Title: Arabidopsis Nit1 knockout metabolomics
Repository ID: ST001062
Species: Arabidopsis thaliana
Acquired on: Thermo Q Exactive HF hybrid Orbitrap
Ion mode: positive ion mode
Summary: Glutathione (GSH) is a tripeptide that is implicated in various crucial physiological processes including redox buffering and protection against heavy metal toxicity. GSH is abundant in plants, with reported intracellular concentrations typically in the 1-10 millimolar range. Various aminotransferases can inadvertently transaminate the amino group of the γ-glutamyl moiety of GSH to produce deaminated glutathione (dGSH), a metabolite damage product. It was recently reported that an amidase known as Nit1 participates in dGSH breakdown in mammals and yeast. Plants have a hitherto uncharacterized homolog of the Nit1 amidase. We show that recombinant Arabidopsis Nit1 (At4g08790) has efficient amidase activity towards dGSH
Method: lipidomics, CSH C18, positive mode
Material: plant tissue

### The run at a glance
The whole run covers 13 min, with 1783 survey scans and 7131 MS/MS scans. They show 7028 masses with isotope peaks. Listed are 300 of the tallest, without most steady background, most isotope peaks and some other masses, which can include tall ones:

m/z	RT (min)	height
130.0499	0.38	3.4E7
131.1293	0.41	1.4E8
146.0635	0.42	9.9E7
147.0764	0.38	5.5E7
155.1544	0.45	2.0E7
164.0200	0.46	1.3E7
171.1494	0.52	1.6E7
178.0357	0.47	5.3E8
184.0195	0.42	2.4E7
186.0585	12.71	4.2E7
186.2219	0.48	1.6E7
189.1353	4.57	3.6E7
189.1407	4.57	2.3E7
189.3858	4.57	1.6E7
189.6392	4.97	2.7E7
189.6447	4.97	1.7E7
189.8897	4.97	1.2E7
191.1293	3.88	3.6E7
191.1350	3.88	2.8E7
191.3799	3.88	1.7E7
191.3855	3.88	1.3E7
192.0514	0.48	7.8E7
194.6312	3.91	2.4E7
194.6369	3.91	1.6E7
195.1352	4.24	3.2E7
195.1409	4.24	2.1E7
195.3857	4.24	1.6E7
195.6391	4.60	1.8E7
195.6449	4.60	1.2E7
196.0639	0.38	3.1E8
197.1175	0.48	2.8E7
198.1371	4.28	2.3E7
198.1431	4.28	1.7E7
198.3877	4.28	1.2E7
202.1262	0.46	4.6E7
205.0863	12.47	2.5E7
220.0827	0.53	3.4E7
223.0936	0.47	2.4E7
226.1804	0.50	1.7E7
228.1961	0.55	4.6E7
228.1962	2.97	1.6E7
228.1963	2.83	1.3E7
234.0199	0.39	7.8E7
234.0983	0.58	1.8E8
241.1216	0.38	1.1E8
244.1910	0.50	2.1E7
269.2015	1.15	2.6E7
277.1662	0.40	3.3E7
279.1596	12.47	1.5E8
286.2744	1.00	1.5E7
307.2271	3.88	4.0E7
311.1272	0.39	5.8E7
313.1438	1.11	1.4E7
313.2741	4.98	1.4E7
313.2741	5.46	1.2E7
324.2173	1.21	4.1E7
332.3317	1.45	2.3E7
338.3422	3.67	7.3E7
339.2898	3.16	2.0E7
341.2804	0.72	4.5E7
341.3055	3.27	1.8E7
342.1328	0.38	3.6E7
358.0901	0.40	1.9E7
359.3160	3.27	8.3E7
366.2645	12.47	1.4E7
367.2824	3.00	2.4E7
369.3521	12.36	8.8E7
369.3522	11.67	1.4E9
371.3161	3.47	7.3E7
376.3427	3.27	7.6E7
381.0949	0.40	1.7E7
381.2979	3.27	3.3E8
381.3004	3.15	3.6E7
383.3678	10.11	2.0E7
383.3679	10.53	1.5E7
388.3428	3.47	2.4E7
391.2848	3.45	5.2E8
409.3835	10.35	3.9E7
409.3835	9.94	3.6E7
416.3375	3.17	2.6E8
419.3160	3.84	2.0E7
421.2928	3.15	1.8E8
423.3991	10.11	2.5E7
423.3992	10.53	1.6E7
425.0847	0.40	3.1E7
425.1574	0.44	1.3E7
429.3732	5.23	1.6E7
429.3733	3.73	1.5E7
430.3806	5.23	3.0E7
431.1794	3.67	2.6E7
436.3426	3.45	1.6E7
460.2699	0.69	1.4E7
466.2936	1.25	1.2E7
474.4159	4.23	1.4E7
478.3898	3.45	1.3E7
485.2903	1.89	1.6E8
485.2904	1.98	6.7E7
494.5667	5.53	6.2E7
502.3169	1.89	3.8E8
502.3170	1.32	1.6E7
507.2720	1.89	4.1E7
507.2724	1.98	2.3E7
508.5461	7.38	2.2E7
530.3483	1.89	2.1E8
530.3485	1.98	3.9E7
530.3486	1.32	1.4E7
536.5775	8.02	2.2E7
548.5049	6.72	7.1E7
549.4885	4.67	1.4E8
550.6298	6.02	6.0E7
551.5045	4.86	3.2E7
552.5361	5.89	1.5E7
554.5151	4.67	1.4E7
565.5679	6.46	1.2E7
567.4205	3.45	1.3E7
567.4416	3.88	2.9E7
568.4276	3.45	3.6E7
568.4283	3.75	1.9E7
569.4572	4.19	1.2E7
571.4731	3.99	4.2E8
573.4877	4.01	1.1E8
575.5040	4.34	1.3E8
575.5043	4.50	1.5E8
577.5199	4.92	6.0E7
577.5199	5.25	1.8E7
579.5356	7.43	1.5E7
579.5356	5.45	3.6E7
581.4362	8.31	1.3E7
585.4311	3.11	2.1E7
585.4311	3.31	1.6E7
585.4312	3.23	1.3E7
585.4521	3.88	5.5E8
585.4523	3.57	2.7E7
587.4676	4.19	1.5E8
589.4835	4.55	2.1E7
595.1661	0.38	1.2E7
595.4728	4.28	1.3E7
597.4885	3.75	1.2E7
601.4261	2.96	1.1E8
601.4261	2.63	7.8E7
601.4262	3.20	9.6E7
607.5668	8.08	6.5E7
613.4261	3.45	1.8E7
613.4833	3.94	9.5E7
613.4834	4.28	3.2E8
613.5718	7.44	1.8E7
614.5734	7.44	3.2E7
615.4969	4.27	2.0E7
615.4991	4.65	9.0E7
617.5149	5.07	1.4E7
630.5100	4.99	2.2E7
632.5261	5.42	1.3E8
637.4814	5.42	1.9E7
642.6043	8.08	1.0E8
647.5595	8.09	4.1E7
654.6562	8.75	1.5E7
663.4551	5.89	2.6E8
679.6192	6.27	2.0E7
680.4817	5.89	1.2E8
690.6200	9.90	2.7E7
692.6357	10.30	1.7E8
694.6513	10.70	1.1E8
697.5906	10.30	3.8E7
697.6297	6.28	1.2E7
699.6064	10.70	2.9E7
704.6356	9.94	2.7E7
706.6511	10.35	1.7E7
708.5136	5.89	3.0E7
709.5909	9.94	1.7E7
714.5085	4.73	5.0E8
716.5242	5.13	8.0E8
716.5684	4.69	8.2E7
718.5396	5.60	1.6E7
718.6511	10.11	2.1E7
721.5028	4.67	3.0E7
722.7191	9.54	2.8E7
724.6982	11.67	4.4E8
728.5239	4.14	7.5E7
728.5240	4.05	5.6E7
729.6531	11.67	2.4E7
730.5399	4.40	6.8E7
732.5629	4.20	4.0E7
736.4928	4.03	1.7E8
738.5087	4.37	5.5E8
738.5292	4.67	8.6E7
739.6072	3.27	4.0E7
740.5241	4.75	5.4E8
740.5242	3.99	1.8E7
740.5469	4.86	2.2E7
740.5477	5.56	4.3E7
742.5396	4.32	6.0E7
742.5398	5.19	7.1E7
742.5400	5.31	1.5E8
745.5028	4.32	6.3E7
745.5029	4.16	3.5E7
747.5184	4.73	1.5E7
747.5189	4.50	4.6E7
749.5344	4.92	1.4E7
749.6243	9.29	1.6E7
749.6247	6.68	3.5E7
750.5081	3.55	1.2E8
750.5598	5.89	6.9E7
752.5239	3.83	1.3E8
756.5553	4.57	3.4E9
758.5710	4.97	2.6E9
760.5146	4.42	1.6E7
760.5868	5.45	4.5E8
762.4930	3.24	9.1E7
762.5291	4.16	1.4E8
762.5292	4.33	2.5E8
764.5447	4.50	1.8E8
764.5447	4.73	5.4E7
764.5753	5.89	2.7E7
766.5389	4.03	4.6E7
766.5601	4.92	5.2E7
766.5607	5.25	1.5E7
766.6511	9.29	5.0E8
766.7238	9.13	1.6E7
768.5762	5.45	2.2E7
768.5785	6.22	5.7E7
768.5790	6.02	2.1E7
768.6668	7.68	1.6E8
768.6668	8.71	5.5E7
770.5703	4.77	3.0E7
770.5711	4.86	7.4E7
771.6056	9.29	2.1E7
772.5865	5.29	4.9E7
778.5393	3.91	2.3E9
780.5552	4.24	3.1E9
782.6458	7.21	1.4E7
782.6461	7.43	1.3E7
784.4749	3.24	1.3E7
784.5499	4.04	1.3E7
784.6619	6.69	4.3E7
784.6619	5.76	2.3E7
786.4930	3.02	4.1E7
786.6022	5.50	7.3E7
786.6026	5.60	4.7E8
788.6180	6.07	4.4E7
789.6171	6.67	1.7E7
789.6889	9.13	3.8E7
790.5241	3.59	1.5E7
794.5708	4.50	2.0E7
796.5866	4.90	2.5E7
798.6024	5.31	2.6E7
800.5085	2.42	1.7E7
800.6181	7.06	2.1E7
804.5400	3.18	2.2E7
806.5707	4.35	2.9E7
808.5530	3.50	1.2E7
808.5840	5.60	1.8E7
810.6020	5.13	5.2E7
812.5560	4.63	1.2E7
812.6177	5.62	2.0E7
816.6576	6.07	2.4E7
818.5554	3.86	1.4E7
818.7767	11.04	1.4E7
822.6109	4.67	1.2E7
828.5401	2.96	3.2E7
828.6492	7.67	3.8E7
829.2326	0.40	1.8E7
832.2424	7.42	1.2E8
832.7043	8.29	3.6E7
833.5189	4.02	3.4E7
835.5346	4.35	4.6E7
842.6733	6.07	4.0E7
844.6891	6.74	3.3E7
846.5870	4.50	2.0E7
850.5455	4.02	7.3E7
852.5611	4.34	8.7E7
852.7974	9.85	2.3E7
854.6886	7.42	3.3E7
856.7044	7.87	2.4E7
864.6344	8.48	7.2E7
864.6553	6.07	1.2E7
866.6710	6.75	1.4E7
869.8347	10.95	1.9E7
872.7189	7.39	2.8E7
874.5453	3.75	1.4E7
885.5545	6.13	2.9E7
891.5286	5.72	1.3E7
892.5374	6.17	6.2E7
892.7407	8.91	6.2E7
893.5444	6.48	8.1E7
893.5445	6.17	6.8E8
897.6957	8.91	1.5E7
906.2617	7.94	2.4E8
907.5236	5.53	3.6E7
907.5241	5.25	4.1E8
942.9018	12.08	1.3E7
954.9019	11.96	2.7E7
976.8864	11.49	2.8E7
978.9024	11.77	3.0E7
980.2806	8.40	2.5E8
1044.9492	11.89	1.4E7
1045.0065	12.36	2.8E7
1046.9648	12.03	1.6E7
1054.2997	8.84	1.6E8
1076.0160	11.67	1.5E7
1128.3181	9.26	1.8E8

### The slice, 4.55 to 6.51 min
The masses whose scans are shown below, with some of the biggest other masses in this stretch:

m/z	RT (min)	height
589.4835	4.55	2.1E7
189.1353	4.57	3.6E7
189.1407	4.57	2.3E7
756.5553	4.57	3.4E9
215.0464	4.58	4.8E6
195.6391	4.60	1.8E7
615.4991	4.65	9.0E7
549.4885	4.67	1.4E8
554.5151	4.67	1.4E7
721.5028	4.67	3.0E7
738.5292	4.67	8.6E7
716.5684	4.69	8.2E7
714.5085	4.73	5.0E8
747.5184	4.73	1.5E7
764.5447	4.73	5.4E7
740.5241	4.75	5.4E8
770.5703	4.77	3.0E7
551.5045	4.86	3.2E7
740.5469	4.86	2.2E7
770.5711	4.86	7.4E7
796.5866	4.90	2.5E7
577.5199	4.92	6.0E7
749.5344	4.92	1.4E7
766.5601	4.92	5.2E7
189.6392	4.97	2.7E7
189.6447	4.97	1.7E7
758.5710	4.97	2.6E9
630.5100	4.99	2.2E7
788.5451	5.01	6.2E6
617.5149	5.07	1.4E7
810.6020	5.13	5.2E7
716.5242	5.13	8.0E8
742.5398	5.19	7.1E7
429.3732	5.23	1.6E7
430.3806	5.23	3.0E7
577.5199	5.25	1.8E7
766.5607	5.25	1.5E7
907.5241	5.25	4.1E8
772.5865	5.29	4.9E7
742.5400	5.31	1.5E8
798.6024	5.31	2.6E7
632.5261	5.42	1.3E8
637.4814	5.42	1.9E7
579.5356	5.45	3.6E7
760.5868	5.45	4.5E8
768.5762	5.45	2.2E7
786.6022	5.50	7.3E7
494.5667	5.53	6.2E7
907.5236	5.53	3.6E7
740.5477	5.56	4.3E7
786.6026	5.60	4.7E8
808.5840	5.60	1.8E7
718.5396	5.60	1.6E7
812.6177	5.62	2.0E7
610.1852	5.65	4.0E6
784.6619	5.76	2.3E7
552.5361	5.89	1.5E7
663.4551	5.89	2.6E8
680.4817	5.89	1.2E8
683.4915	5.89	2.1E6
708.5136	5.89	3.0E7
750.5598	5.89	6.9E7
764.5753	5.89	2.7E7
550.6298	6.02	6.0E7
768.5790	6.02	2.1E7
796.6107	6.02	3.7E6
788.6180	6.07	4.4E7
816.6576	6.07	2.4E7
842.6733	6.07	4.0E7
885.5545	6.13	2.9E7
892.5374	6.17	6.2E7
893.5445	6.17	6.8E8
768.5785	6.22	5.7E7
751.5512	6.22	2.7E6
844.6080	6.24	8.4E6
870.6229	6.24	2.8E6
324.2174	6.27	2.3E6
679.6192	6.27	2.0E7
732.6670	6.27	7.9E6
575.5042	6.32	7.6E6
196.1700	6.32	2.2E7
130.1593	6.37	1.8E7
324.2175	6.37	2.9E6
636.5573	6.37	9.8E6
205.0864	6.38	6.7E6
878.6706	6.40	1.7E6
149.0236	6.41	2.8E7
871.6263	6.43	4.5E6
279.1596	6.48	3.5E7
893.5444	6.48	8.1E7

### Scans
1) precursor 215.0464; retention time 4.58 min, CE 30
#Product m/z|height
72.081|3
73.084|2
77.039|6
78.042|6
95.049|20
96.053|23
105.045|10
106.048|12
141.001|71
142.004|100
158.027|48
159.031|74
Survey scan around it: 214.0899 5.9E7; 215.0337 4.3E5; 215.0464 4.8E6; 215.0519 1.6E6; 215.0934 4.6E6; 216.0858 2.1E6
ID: By mass alone: 105.045 C6H5N2+, 95.049 C6H7O+, 77.039 C6H5+. The spectrum may be mixed.

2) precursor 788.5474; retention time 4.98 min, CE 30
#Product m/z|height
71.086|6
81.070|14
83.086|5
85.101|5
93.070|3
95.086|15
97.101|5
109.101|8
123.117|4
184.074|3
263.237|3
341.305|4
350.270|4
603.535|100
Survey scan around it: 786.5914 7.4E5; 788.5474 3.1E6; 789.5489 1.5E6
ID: [M+H]+ of PS 36:2, C42H78NO10P (rule-based lipid annotation).
Annotated peaks: 71.086 C5H11+; 81.070 C6H9+; 83.086 C6H11+; 85.101 C6H13+; 95.086 C7H11+; 97.101 C7H13+; 109.101 C8H13+; 123.117 C9H15+; 341.305 C21H41O3+; 350.270 C21H36NO3+; 603.535 C39H71O4+

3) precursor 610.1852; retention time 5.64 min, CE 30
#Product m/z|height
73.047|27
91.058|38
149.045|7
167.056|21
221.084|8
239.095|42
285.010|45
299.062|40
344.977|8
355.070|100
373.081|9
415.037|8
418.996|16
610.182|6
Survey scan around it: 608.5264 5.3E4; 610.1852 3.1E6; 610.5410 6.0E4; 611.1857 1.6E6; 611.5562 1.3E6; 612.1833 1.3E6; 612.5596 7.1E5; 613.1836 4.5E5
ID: Reads as siloxane background ion. Estimated probability 0.95.

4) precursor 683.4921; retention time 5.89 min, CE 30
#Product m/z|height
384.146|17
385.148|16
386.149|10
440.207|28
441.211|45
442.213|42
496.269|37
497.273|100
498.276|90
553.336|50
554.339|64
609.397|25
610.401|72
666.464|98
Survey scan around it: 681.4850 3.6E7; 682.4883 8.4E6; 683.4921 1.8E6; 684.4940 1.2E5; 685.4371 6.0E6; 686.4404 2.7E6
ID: Unknown.

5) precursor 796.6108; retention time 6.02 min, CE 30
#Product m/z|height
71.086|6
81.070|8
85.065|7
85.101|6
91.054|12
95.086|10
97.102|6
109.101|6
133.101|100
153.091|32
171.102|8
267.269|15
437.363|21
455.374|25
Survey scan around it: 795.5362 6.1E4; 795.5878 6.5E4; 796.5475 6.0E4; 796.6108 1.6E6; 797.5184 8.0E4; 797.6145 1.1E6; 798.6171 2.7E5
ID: By mass alone: 171.102 C9H15O3+, 153.091 C9H13O2+, 133.101 C10H13+, 109.101 C8H13+, 97.102 C7H13+, 95.086 C7H11+, 91.054 C7H7+, 85.101 C6H13+, 85.065 C5H9O+, 81.070 C6H9+, 71.086 C5H11+.

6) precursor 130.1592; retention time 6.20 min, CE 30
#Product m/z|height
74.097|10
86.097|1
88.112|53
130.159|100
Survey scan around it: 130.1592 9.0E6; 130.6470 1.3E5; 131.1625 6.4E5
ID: The ion is C8H20N+. Estimated probability 1.00. Likely class: Organonitrogen compounds.
Annotated peaks: 74.097 C4H12N+ (loss of C4H8); 88.112 C5H14N+ (loss of C3H6); 130.159 precursor

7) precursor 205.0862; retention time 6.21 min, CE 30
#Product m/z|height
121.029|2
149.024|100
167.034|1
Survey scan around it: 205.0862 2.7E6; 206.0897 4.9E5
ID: The ion is C12H13O3+. Possibly formed in the source. Estimated probability 0.99.
Annotated peaks: 149.024 C8H5O3+ (loss of C4H8)

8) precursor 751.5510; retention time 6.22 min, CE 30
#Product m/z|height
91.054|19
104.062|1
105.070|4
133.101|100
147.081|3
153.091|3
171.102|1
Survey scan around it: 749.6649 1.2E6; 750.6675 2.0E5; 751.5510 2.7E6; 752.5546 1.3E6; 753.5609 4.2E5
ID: Tentative composition C47H75O7+. Another ion of the same compound would help confirm this. Estimated probability 0.64.
Annotated peaks: 91.054 C7H7+; 133.101 C10H13+

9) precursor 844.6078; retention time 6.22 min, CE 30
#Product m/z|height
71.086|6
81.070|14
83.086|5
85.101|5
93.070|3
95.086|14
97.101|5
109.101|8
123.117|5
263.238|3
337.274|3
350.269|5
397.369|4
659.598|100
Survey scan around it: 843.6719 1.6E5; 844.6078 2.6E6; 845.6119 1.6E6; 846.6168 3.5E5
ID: Fragments are those of a phosphatidylserine. Mass fits PS 40:2, C46H86NO10P, as [M+H]+. Sum composition; the individual chains are not resolved.
Annotated peaks: 71.086 C5H11+; 81.070 C6H9+; 83.086 C6H11+; 85.101 C6H13+; 95.086 C7H11+; 97.101 C7H13+; 109.101 C8H13+; 123.117 C9H15+; 350.269 C21H36NO3+; 397.369 C25H49O3+; 659.598 C43H79O4+

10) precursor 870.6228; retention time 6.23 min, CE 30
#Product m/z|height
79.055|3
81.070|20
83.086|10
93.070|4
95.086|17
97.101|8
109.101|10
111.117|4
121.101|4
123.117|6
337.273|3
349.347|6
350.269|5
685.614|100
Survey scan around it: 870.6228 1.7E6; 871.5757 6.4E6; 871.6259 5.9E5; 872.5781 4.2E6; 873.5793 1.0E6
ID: PS 42:3, C48H88NO10P, [M+H]+; phosphatidylserine by its class-specific fragments. Only the total of carbons and double bonds is known.
Annotated peaks: 81.070 C6H9+; 83.086 C6H11+; 93.070 C7H9+; 95.086 C7H11+; 97.101 C7H13+; 109.101 C8H13+; 121.101 C9H13+; 123.117 C9H15+; 349.347 C24H45O+; 350.269 C21H36NO3+; 685.614 C45H81O4+

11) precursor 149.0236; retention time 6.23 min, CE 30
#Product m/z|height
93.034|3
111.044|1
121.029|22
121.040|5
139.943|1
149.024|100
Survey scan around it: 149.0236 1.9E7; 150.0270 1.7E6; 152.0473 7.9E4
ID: The ion is C8H5O3+. Estimated probability 1.00.
Annotated peaks: 93.034 C6H5O+ (loss of C2O2); 121.029 C7H5O2+ (loss of CO); 149.024 precursor

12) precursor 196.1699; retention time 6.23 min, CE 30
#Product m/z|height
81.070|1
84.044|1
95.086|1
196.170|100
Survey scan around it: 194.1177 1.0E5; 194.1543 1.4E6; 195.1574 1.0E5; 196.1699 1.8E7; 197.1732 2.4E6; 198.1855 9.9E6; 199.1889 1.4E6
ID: The ion is C12H22NO+. Estimated probability 1.00.
Annotated peaks: 81.070 C6H9+; 84.044 C4H6NO+; 95.086 C7H11+; 196.170 precursor

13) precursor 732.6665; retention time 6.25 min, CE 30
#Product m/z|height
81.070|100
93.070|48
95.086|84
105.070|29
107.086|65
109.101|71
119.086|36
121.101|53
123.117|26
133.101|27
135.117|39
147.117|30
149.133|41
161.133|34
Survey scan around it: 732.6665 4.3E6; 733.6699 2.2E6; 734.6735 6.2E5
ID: Ion C50H86NO2+, likely [M+NH4]+ of C50H82O2; structure open. Estimated probability 0.76. Likely class: Prenol lipids.
Annotated peaks: 81.070 C6H9+; 93.070 C7H9+; 95.086 C7H11+; 105.070 C8H9+; 107.086 C8H11+; 109.101 C8H13+; 119.086 C9H11+; 121.101 C9H13+; 123.117 C9H15+; 133.101 C10H13+; 135.117 C10H15+; 147.117 C11H15+; 149.133 C11H17+; 161.133 C12H17+

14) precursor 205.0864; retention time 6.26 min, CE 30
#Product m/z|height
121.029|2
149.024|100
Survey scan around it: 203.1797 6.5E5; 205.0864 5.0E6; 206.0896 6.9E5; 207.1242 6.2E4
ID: The ion is C12H13O3+. Possibly formed in the source. Estimated probability 0.96.
Annotated peaks: 149.024 C8H5O3+ (loss of C4H8)

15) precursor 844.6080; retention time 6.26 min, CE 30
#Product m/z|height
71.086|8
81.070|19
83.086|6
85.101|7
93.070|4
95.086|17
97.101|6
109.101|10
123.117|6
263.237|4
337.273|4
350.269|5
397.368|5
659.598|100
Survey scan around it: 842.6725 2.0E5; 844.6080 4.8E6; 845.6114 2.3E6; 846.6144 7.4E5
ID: Fragments are those of a phosphatidylserine. Mass fits PS 40:2, C46H86NO10P, as [M+H]+. Only the total of carbons and double bonds is known.
Annotated peaks: 71.086 C5H11+; 81.070 C6H9+; 83.086 C6H11+; 85.101 C6H13+; 93.070 C7H9+; 95.086 C7H11+; 97.101 C7H13+; 109.101 C8H13+; 123.117 C9H15+; 263.237 C18H31O+; 350.269 C21H36NO3+; 397.368 C25H49O3+; 659.598 C43H79O4+

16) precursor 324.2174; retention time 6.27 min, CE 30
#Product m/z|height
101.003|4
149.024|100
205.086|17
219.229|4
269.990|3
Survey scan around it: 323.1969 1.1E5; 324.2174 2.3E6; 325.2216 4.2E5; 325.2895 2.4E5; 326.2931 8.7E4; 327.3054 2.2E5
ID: The ion is C18H30NO4+. Estimated probability 0.98. Likely class: Benzene and substituted derivatives.
Annotated peaks: 149.024 C8H5O3+
Possible structures for C18H26O4 [M+NH4]+ (probability): Dipentyl phthalate, CCCCCOC(=O)c1ccccc1C(=O)OCCCCC: 0.10; something else: 0.90

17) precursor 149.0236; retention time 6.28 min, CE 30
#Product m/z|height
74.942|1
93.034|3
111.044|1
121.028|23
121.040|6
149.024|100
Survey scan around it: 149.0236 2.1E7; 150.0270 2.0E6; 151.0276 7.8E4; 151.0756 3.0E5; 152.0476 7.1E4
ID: The ion is C8H5O3+. Estimated probability 1.00.
Annotated peaks: 93.034 C6H5O+ (loss of C2O2); 121.028 C7H5O2+ (loss of CO); 149.024 precursor

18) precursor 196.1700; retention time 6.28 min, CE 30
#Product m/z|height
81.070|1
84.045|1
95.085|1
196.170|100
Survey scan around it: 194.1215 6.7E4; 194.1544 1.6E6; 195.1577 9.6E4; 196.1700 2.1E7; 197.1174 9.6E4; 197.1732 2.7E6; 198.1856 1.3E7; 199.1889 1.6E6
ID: The ion is C12H22NO+. Estimated probability 1.00.
Annotated peaks: 81.070 C6H9+; 84.045 C4H6NO+; 95.085 C7H11+; 196.170 precursor

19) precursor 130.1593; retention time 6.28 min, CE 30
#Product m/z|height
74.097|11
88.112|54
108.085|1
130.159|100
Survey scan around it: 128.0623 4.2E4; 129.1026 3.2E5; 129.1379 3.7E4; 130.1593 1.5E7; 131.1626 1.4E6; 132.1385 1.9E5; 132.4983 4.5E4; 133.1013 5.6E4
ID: The ion is C8H20N+. Estimated probability 1.00. Likely class: Organonitrogen compounds.
Annotated peaks: 74.097 C4H12N+ (loss of C4H8); 88.112 C5H14N+ (loss of C3H6); 130.159 precursor

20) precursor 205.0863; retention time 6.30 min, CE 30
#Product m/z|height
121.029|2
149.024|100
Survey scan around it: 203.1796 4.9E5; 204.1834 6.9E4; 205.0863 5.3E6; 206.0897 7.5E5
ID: The ion is C12H13O3+. Possibly formed in the source. Estimated probability 0.97.
Annotated peaks: 149.024 C8H5O3+ (loss of C4H8)

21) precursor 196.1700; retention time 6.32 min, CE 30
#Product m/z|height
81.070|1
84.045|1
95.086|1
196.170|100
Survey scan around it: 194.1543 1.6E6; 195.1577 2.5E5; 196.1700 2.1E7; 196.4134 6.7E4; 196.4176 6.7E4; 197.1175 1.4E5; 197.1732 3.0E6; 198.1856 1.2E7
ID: The ion is C12H22NO+. Estimated probability 1.00.
Annotated peaks: 81.070 C6H9+; 84.045 C4H6NO+; 95.086 C7H11+; 196.170 precursor

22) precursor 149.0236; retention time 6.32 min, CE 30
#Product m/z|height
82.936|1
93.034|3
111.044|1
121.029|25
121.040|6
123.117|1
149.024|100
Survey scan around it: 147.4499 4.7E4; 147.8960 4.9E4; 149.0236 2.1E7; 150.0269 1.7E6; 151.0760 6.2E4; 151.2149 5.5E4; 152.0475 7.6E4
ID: The ion is C8H5O3+. Estimated probability 1.00.
Annotated peaks: 93.034 C6H5O+ (loss of C2O2); 121.029 C7H5O2+ (loss of CO); 149.024 precursor

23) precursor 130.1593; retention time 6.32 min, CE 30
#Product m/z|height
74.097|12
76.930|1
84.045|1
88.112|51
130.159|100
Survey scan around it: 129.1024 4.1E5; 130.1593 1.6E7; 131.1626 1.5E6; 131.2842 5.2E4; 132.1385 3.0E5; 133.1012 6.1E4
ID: The ion is C8H20N+. Estimated probability 1.00. Likely class: Organonitrogen compounds.
Annotated peaks: 74.097 C4H12N+ (loss of C4H8); 88.112 C5H14N+ (loss of C3H6); 130.159 precursor

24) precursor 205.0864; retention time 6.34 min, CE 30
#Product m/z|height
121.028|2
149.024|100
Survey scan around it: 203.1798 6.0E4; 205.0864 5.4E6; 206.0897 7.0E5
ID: The ion is C12H13O3+. Estimated probability 0.96.
Annotated peaks: 149.024 C8H5O3+ (loss of C4H8)

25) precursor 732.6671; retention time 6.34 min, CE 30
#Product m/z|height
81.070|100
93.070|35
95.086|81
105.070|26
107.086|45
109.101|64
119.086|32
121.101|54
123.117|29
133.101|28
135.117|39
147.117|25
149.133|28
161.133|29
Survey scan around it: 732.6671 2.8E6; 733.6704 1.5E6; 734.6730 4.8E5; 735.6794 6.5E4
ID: Ion C50H86NO2+, likely [M+NH4]+ of C50H82O2; structure open. Estimated probability 0.76. Likely class: Prenol lipids.
Annotated peaks: 81.070 C6H9+; 93.070 C7H9+; 95.086 C7H11+; 105.070 C8H9+; 107.086 C8H11+; 109.101 C8H13+; 119.086 C9H11+; 121.101 C9H13+; 123.117 C9H15+; 133.101 C10H13+; 135.117 C10H15+; 147.117 C11H15+; 149.133 C11H17+; 161.133 C12H17+

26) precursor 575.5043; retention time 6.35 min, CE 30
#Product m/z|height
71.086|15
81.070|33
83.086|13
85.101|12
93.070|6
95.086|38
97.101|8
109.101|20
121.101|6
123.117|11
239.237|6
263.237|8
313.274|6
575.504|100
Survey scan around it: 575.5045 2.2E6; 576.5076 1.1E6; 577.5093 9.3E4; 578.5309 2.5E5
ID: The ion is C37H67O4+. Estimated probability 1.00. Likely class: Glycerolipids.
Annotated peaks: 71.086 C5H11+; 81.070 C6H9+; 83.086 C6H11+; 85.101 C6H13+; 93.070 C7H9+; 95.086 C7H11+; 97.101 C7H13+; 109.101 C8H13+; 121.101 C9H13+; 123.117 C9H15+; 239.237 C16H31O+; 263.237 C18H31O+; 313.274 C19H37O3+; 575.504 precursor

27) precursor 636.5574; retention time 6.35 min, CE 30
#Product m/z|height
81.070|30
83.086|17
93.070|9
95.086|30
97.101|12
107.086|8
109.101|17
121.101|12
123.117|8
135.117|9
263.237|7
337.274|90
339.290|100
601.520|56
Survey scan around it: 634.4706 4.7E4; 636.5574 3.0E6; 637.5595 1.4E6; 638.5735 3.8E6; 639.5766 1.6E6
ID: diacylglycerol; DG 18:1_18:2; C39H70O5; [M+NH4]+.
Annotated peaks: 81.070 C6H9+; 83.086 C6H11+; 93.070 C7H9+; 95.086 C7H11+; 97.101 C7H13+; 107.086 C8H11+; 109.101 C8H13+; 121.101 C9H13+; 123.117 C9H15+; 135.117 C10H15+; 263.237 C18H31O+; 337.274 C21H37O3+; 339.290 C21H39O3+; 601.520 C39H69O4+ (loss of H2O + NH3)

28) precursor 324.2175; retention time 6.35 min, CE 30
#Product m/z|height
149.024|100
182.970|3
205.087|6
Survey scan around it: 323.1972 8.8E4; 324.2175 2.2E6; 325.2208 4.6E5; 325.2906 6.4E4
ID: The ion is C18H30NO4+. Estimated probability 0.95. Likely class: Benzene and substituted derivatives.
Annotated peaks: 149.024 C8H5O3+
Possible structures for C18H26O4 [M+NH4]+ (probability): Dipentyl phthalate, CCCCCOC(=O)c1ccccc1C(=O)OCCCCC: 0.11; something else: 0.89

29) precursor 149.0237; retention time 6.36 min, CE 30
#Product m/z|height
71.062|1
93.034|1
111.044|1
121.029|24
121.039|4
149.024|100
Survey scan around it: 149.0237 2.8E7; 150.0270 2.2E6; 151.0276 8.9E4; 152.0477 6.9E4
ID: The ion is C8H5O3+. Estimated probability 1.00.
Annotated peaks: 93.034 C6H5O+ (loss of C2O2); 121.029 C7H5O2+ (loss of CO); 149.024 precursor

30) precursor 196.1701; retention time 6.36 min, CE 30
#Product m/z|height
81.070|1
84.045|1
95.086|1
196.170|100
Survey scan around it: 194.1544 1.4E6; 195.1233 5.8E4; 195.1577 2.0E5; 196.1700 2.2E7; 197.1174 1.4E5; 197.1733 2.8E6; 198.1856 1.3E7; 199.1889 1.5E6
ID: The ion is C12H22NO+. Estimated probability 1.00.
Annotated peaks: 81.070 C6H9+; 84.045 C4H6NO+; 95.086 C7H11+; 196.170 precursor

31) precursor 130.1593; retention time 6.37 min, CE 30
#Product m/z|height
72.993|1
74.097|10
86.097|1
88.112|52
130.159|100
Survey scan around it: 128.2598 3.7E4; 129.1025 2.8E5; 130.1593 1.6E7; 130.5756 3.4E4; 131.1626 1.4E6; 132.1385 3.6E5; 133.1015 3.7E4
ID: The ion is C8H20N+. Estimated probability 1.00. Likely class: Organonitrogen compounds.
Annotated peaks: 74.097 C4H12N+ (loss of C4H8); 88.112 C5H14N+ (loss of C3H6); 130.159 precursor

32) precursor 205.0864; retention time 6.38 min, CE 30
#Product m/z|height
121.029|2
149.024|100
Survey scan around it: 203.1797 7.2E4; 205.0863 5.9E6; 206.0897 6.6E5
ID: The ion is C12H13O3+. Estimated probability 0.96.
Annotated peaks: 149.024 C8H5O3+ (loss of C4H8)

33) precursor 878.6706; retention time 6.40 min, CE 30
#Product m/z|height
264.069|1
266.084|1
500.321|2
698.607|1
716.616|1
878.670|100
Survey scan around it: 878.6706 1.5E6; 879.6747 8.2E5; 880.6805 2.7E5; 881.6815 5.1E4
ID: Ion C49H93NNaO10+, likely [M+Na]+ of C49H93NO10; structure open. Estimated probability 0.86.
Annotated peaks: 264.069 C7H15NNaO8+; 698.607 C43H81NNaO4+; 716.616 C43H83NNaO5+; 878.670 precursor

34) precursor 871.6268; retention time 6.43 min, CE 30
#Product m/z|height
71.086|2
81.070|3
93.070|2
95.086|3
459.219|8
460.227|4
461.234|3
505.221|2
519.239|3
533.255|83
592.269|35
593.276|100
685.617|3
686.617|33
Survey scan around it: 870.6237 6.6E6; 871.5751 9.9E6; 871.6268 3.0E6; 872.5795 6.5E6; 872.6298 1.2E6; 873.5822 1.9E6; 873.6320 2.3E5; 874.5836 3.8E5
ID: The ion is C48H89NO10P+. The selected precursor is its M+1 isotope peak. The spectrum may be mixed.

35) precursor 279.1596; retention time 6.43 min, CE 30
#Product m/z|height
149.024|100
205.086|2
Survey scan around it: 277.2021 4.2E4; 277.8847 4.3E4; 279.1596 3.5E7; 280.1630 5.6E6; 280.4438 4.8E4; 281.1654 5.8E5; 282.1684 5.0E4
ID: Tentatively Dibutyl phthalate, CCCCOC(=O)c1ccccc1C(=O)OCCCC or a related isomer (C16H22O4, [M+H]+). Estimated probability 0.63. Likely class: Benzene and substituted derivatives.
Annotated peaks: 149.024 C8H5O3+
Possible structures for C16H22O4 [M+H]+ (probability): Dibutyl phthalate, CCCCOC(=O)c1ccccc1C(=O)OCCCC: 0.48; Diisobutyl phthalate, CC(C)COC(=O)c1ccccc1C(=O)OCC(C)C: 0.07; Octyl hydrogen phthalate, CCCCCCCCOC(=O)c1ccccc1C(=O)O: 0.05; MEHP, CCCCC(CC)COC(=O)c1ccccc1C(=O)O: 0.04; something else: 0.36

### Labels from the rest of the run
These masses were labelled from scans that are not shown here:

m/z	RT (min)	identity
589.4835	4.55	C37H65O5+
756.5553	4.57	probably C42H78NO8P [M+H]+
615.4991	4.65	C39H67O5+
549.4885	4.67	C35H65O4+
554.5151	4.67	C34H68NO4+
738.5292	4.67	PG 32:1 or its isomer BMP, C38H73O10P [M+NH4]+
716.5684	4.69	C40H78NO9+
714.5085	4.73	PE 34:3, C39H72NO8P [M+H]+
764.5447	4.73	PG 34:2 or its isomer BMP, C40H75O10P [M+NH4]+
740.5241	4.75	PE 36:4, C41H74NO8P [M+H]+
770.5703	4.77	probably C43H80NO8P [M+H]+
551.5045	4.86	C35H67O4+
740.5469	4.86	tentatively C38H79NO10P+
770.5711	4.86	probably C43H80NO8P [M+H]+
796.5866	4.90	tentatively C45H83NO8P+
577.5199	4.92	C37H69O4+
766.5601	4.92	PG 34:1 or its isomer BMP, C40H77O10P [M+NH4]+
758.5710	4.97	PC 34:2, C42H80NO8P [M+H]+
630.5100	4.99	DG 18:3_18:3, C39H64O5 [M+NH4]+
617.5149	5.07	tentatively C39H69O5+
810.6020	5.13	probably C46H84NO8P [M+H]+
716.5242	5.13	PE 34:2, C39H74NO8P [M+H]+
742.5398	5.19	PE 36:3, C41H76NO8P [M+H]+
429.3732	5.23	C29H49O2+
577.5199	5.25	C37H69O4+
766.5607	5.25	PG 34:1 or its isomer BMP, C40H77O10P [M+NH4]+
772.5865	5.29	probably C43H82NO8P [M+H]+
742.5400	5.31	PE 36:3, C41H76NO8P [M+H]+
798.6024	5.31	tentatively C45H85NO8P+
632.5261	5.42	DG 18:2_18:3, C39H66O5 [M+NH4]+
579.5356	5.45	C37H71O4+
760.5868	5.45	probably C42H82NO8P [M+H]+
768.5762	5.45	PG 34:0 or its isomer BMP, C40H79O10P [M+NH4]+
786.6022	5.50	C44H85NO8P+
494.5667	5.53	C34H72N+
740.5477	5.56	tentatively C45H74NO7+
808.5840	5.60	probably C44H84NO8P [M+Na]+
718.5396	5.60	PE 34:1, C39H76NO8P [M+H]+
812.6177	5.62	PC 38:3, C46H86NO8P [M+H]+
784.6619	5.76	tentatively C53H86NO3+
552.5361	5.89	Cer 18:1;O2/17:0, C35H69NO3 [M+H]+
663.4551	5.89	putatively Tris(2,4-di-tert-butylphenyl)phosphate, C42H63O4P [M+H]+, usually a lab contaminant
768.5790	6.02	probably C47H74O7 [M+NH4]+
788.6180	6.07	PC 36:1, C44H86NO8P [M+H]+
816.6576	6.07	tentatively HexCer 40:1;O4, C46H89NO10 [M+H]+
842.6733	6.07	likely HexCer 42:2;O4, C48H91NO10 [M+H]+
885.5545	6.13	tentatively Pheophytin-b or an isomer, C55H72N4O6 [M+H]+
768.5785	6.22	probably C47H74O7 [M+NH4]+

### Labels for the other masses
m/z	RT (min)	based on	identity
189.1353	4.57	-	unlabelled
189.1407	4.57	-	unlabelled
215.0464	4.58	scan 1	unlabelled
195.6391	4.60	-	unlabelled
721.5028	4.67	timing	probably [M+H]+ of the molecule that gives 738.5292 (PG 32:1 or its isomer BMP)
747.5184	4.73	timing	probably [M+H]+ of the molecule that gives 764.5447 (PG 34:2 or its isomer BMP)
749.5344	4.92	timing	probably [M+H]+ of the molecule that gives 766.5601 (PG 34:1 or its isomer BMP)
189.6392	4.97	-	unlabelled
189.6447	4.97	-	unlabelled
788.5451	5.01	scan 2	PS 36:2, C42H78NO10P [M+H]+
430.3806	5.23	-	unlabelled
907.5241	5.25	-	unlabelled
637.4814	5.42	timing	probably [M+Na]+ of the molecule that gives 632.5261 (DG 18:2_18:3)
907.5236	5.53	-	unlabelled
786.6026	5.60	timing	probably [M+H]+ of the molecule that gives 808.5840 (C44H84NO8P)
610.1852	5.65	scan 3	probably a siloxane background ion
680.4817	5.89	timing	probably [M+NH4]+ of the molecule that gives 663.4551 (putatively Tris(2,4-di-tert-butylphenyl)phosphate), usually a lab contaminant
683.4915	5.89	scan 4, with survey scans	probably an isotope peak of 680.4817
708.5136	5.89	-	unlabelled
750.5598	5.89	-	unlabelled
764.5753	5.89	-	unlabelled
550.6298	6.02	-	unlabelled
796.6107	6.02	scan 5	unlabelled
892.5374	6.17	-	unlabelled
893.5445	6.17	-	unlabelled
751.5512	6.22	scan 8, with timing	probably [M+H]+ of the molecule that gives 768.5785 (C47H74O7)
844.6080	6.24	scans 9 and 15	PS 40:2, C46H86NO10P [M+H]+
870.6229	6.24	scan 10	PS 42:3, C48H88NO10P [M+H]+
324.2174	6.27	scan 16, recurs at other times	C18H30NO4+ (perhaps background, or a peak's tail)
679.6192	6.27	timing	probably [M+H-2H2O]+ of the molecule that gives 732.6670 (C50H82O2)
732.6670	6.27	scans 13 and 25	probably C50H82O2 [M+NH4]+
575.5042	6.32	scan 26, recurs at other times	C37H67O4+ (perhaps background, or a peak's tail)
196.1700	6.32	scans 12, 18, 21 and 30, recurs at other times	C12H22NO+ (perhaps background, or a peak's tail)
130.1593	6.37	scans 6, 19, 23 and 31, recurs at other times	C8H20N+ (perhaps background, or a peak's tail)
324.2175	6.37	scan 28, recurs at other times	C18H30NO4+ (perhaps background, or a peak's tail)
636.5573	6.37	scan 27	DG 18:1_18:2, C39H70O5 [M+NH4]+
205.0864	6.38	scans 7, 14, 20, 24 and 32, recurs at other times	C12H13O3+ (perhaps background, or a peak's tail)
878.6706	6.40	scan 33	probably C49H93NO10 [M+Na]+
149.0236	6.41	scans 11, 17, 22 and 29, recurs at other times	C8H5O3+ (perhaps background, or a peak's tail)
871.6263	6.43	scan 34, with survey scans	probably an isotope peak of 870.6238
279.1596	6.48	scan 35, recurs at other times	tentatively Dibutyl phthalate or an isomer, C16H22O4 [M+H]+, usually a lab contaminant (perhaps background, or a peak's tail)
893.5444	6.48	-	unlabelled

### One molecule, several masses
- At 4.67 min, 2 masses probably come from one molecule, PG 32:1 or its isomer BMP (C38H73O10P): 738.5292 [M+NH4]+ and 721.5028 [M+H]+.
- At 4.73 min, 2 masses probably come from one molecule, PG 34:2 or its isomer BMP (C40H75O10P): 764.5447 [M+NH4]+ and 747.5184 [M+H]+.
- At 4.92 min, 2 masses probably come from one molecule, PG 34:1 or its isomer BMP (C40H77O10P): 766.5601 [M+NH4]+ and 749.5344 [M+H]+.
- At 5.42 min, 2 masses probably come from one molecule, DG 18:2_18:3 (C39H66O5): 632.5261 [M+NH4]+ and 637.4814 [M+Na]+.
- At 5.60 min, 2 masses probably come from one molecule, C44H84NO8P: 808.5840 [M+Na]+ and 786.6026 [M+H]+.
- At 5.89 min, 2 masses probably come from one molecule, putatively Tris(2,4-di-tert-butylphenyl)phosphate (C42H63O4P), usually a lab contaminant: 663.4551 [M+H]+ and 680.4817 [M+NH4]+.
- At 6.22 min, 2 masses probably come from one molecule, C47H74O7: 768.5785 [M+NH4]+ and 751.5512 [M+H]+.
- At 6.27 min, 2 masses probably come from one molecule, C50H82O2: 732.6670 [M+NH4]+ and 679.6192 [M+H-2H2O]+.